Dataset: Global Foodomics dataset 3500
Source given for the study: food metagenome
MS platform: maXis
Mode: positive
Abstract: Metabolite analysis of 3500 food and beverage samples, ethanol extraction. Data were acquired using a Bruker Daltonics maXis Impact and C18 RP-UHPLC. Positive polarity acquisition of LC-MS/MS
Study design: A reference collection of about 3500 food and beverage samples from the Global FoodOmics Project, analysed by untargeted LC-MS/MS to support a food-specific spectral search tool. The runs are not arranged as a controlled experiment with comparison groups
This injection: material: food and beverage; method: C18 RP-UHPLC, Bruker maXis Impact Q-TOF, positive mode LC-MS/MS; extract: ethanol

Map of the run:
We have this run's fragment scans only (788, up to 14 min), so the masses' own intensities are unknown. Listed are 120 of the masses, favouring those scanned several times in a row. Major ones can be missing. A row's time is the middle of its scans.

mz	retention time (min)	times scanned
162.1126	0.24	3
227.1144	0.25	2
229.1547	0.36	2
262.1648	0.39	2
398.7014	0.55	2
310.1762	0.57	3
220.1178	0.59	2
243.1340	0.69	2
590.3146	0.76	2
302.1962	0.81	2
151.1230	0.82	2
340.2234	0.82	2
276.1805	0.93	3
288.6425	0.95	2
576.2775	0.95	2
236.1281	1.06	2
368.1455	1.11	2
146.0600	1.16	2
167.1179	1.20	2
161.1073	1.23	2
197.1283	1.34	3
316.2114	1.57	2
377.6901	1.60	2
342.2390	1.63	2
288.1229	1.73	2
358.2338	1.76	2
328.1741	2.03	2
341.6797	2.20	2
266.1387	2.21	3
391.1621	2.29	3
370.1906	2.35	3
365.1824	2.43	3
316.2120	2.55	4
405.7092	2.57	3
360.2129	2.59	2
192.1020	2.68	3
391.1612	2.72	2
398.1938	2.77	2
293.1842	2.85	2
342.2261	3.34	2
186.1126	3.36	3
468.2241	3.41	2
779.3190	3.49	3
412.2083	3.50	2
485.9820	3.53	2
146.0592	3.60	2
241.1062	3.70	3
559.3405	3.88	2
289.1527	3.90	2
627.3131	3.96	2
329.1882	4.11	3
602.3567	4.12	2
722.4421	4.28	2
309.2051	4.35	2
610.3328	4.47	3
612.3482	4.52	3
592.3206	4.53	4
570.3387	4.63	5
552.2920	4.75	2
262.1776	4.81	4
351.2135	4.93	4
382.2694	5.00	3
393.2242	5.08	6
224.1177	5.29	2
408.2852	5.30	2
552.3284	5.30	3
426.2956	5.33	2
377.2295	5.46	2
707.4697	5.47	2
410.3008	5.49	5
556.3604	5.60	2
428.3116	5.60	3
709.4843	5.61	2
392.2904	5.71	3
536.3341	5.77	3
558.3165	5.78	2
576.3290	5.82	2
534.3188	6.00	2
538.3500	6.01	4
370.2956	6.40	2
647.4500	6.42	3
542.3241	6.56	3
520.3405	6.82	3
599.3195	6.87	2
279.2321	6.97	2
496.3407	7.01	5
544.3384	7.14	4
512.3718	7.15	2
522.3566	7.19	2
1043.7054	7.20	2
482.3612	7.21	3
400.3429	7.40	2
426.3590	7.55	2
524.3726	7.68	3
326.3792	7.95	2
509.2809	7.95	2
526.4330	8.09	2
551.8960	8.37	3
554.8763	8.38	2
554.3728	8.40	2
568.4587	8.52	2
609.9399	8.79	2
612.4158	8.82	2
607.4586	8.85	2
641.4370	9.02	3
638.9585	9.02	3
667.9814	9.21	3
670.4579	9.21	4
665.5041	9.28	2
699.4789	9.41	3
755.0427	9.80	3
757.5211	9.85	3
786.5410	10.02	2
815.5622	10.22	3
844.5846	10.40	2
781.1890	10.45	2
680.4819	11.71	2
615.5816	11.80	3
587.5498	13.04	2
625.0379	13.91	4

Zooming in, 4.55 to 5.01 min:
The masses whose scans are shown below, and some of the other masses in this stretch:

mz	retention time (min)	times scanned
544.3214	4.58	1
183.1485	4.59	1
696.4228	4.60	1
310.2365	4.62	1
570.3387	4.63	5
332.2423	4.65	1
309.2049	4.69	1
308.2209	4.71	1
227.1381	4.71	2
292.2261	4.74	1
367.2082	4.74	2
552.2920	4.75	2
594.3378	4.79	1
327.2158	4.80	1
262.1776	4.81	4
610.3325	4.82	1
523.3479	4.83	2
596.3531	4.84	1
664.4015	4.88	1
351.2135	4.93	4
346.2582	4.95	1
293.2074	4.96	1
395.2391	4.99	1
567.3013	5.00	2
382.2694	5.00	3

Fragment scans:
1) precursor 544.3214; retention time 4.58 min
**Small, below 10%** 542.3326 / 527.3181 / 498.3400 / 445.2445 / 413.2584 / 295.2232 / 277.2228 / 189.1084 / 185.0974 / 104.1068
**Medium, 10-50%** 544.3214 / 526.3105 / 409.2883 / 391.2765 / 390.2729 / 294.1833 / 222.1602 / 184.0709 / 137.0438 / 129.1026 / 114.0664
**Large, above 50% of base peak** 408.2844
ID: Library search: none. No confident formula. Mass differences fit H2O to 526.3105. Low-mass fragments fit 114.0664 C4H8N3O+, 104.1068 C5H14NO+.

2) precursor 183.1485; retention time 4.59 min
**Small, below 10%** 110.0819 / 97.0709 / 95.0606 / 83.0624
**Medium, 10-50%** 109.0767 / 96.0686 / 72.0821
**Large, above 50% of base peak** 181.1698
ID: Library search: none. No confident formula. Low-mass fragments fit 109.0767 C6H9N2+, 95.0606 C5H7N2+.

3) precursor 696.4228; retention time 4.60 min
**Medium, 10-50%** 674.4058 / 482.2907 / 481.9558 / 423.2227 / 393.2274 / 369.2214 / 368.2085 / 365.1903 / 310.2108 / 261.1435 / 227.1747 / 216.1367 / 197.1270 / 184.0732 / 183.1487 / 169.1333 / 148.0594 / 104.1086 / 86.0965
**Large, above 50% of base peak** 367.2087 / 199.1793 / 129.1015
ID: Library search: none. No confident formula. Low-mass fragments fit 86.0965 C5H12N+.

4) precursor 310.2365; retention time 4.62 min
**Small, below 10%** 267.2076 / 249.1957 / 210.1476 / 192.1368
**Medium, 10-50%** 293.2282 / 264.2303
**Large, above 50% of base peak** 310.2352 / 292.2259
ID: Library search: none. No confident formula. Mass differences fit H2O to 292.2259, CH2O2 to 264.2303.

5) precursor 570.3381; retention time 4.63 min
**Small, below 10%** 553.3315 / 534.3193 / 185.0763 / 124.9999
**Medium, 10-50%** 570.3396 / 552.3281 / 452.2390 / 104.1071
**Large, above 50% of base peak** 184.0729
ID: Tentatively the lipid LPC 18:1;O3 (C26H52NO10P, [M+H]+).
Annotated peaks: 104.1071 C5H14NO+; 124.9999 C2H6O4P+; 184.0729 C5H15NO4P+; 534.3193 C26H49NO8P+ loss of 2 H2O; 552.3281 C26H51NO9P+ loss of H2O; 570.3396 precursor

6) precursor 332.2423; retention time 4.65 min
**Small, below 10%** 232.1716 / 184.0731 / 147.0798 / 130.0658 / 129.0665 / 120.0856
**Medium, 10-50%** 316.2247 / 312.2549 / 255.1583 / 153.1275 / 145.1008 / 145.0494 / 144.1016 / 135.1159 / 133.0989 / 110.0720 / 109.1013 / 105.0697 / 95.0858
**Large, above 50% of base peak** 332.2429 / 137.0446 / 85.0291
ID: CAR 10:0;O, C17H33NO5, [M+H]+; acylcarnitine by its class-specific fragments.
Annotated peaks: 85.0291 C4H5O2+; 95.0858 C7H11+; 105.0697 C8H9+; 109.1013 C8H13+; 130.0658 C9H8N+; 137.0446 C4H9O5+; 144.1016 C7H14NO2+; 145.0494 C6H9O4+; 145.1008 C11H13+; 153.1275 C10H17O+; 232.1716 C15H22NO+; 332.2429 precursor

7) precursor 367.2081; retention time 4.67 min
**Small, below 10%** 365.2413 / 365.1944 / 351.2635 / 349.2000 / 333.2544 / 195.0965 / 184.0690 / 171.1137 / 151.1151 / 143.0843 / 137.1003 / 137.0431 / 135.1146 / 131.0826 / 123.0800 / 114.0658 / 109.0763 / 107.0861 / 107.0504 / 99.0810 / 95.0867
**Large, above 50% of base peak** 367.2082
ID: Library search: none. No confident formula. Low-mass fragments fit 114.0658 C4H8N3O+, 109.0763 C6H9N2+, 107.0861 C8H11+, 107.0504 C7H7O+, 99.0810 C6H11O+, 95.0867 C7H11+.

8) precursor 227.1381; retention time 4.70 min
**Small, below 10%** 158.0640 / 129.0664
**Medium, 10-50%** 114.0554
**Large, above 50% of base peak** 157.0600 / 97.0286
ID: Ion formula C11H19N2O3+; adduct and structure open.
Annotated peaks: 97.0286 C5H5O2+; 114.0554 C5H8NO2+; 129.0664 C5H9N2O2+ loss of C6H10O

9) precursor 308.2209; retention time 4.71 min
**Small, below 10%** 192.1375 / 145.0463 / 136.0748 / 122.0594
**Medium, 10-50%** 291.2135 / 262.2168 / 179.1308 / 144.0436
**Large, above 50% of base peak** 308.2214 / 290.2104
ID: Ion formula probably C18H30NO3+. This scan alone may not settle the call.

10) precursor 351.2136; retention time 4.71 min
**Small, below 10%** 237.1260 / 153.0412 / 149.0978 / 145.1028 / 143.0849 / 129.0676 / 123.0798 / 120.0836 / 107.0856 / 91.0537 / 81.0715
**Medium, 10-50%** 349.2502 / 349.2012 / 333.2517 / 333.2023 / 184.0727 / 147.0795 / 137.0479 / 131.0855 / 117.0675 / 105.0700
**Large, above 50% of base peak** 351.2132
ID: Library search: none. No confident formula. Mass differences fit H2O to 333.2023. Low-mass fragments fit 131.0855 C10H11+, 107.0856 C8H11+, 105.0700 C8H9+, 91.0537 C7H7+. Possible markers: 91.0537 (benzyl or tropylium).

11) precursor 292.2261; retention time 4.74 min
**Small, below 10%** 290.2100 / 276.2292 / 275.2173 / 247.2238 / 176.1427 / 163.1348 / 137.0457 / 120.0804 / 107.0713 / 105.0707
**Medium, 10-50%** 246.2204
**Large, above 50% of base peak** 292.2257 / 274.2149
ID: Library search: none. No confident formula. Mass differences fit H2O to 274.2149, CH2O2 to 246.2204. Low-mass fragments fit 120.0804 C8H10N+.

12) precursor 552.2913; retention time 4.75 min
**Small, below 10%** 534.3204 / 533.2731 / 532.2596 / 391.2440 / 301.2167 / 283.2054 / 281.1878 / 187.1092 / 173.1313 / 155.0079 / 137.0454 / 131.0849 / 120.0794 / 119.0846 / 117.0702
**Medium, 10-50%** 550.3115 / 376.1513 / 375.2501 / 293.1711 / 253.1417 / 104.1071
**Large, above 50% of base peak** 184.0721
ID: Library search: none. No confident formula. Low-mass fragments fit 117.0702 C9H9+, 104.1071 C5H14NO+. Possible markers: 104.1071 (choline).

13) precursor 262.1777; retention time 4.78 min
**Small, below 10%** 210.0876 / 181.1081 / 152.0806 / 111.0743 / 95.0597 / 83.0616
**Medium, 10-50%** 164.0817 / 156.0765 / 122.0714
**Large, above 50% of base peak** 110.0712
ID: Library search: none. No confident formula. Low-mass fragments fit 83.0616 C4H7N2+.

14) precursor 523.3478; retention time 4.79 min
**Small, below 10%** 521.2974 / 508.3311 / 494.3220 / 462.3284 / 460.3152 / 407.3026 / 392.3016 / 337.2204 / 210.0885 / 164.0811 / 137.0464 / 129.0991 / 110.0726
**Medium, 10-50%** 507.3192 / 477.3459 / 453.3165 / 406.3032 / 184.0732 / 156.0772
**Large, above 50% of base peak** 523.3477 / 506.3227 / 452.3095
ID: Ion C25H48N4NaO6+; neutral C25H48N4O6, RDBE 4; structure open.
Annotated peaks: 137.0464 C5H5N4O+; 156.0772 C6H10N3O2+; 337.2204 C15H30N4NaO3+; 392.3016 C20H42NO6+; 406.3032 C21H41N3NaO3+; 452.3095 C22H43N3NaO5+ loss of C3H5NO; 460.3152 C24H43N3NaO4+ loss of CH5NO2; 494.3220 C24H45N3NaO6+ loss of CH3N; 506.3227 C25H45N3NaO6+ loss of NH3; 507.3192 C24H44N4NaO6+ loss of CH4; 523.3477 precursor

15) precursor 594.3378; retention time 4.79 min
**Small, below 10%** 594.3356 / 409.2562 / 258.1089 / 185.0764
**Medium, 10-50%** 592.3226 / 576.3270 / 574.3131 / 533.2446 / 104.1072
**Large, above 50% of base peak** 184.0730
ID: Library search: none. No confident formula. Mass differences fit H2O to 576.3270. Low-mass fragments fit 104.1072 C5H14NO+. Possible markers: 104.1072 (choline).

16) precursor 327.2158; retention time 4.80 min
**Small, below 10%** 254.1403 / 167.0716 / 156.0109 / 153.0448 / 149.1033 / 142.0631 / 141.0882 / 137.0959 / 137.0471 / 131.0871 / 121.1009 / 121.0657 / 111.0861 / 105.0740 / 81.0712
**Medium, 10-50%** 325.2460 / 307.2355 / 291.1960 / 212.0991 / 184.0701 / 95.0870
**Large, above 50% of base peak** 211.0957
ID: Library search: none. No confident formula. Mass differences fit 2 H2O to 291.1960. Low-mass fragments fit 121.1009 C9H13+, 121.0657 C8H9O+.

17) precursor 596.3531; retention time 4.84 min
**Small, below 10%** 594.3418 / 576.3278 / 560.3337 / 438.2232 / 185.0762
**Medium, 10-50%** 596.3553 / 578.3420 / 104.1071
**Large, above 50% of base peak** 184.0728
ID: Likely the lipid PC 20:1;O2 (C28H54NO10P, [M+H]+).
Annotated peaks: 104.1071 C5H14NO+; 184.0728 C5H15NO4P+; 560.3337 C28H51NO8P+ loss of 2 H2O; 596.3553 precursor

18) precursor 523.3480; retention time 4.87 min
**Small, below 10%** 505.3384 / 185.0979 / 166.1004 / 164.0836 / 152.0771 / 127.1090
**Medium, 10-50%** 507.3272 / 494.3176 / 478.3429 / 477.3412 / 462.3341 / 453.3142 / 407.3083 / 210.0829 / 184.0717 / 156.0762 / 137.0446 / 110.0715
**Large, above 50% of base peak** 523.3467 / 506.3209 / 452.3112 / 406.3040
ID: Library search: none. No confident formula. Mass differences fit NH3 to 506.3209, H2O to 505.3384.

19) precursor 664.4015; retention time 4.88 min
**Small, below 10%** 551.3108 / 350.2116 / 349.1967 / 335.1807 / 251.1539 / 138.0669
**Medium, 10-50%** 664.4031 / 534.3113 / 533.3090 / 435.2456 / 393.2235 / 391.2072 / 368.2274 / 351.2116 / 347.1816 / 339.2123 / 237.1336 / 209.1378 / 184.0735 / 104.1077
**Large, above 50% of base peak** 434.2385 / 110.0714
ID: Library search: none. No confident formula. Low-mass fragments fit 110.0714 C5H8N3+, 104.1077 C5H14NO+. Possible markers: 110.0714 (histidine immonium).

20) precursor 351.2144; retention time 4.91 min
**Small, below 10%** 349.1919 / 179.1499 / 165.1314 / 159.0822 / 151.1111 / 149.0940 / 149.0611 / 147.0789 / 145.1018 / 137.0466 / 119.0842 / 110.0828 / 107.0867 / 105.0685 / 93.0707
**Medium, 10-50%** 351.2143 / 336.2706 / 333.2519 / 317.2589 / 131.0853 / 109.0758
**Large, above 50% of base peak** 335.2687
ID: Ion formula probably C18H32NaO5+. This ion alone may not settle the call. Much of the strong signal is not assigned to this ion.

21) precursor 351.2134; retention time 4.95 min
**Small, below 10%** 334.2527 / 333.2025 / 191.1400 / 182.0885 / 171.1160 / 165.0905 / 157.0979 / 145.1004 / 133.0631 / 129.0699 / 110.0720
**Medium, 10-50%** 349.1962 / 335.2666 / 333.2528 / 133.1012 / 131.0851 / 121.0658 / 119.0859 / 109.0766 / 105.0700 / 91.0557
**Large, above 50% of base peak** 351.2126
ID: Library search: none. No confident formula. Mass differences fit H2O to 333.2025. Low-mass fragments fit 133.1012 C10H13+, 131.0851 C10H11+, 129.0699 C10H9+, 121.0658 C8H9O+, 119.0859 C9H11+, 109.0766 C6H9N2+, 105.0700 C8H9+.

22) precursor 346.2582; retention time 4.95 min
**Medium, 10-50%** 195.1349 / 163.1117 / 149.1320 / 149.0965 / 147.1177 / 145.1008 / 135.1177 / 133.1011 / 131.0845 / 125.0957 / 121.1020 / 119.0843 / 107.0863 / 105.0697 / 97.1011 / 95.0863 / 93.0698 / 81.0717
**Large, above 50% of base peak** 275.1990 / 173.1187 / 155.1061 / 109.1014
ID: Likely formula C18H32O5 ([M+NH4]+, ion C18H36NO5+).
Annotated peaks: 93.0698 C7H9+; 95.0863 C7H11+; 97.1011 C7H13+; 105.0697 C8H9+; 107.0863 C8H11+; 109.1014 C8H13+; 121.1020 C9H13+; 125.0957 C8H13O+; 133.1011 C10H13+; 135.1177 C10H15+; 145.1008 C11H13+; 147.1177 C11H15+; 149.0965 C10H13O+; 149.1320 C11H17+; 163.1117 C11H15O+; 173.1187 C9H17O3+

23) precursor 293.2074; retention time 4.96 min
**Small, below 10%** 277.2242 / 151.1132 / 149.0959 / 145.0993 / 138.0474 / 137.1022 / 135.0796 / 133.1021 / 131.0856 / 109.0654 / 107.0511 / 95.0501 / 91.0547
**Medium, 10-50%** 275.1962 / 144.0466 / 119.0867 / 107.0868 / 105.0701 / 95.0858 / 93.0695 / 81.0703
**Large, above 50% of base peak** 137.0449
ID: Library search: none. No confident formula. Mass differences fit H2O to 275.1962. Low-mass fragments fit 133.1021 C10H13+, 119.0867 C9H11+, 107.0868 C8H11+, 95.0858 C7H11+, 93.0695 C7H9+, 91.0547 C7H7+, 81.0703 C6H9+.

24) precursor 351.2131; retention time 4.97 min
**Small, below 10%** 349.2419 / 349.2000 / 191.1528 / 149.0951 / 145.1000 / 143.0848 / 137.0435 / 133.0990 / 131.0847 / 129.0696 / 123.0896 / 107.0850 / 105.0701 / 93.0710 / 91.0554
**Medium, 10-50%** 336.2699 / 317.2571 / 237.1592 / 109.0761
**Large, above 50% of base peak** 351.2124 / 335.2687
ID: Elutes with scan 22, and together they fit one molecule, C18H32O5, as [M+NH4]+ there and [M+Na]+ here. Going by this scan only: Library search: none. No confident formula. Low-mass fragments fit 129.0696 C10H9+, 109.0761 C6H9N2+, 107.0850 C8H11+.

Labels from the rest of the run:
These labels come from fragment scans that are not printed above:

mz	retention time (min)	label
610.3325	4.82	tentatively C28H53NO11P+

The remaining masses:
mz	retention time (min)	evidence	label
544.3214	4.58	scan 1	unknown
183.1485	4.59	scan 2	unknown
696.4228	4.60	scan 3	unknown
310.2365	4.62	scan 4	unknown
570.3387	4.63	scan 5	tentatively LPC 18:1;O3, C26H52NO10P [M+H]+
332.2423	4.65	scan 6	CAR 10:0;O, C17H33NO5 [M+H]+
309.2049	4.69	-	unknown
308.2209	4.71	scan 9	tentatively C18H30NO3+
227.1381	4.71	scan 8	C11H19N2O3+
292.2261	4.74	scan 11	unknown
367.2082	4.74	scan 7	unknown
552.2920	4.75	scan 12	unknown
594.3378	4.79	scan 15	unknown
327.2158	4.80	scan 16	unknown
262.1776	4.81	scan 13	unknown
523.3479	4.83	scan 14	C25H48N4NaO6+
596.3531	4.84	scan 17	likely PC 20:1;O2, C28H54NO10P [M+H]+
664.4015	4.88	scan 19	unknown
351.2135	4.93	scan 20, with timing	probably [M+Na]+ of the molecule that gives 346.2582 (C18H32O5)
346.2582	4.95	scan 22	probably C18H32O5 [M+NH4]+
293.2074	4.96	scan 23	unknown
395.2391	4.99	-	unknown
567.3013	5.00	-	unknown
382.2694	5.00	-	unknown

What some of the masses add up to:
- At 4.95 min, 2 masses probably come from one molecule, C18H32O5: 346.2582 [M+NH4]+ and 351.2135 [M+Na]+.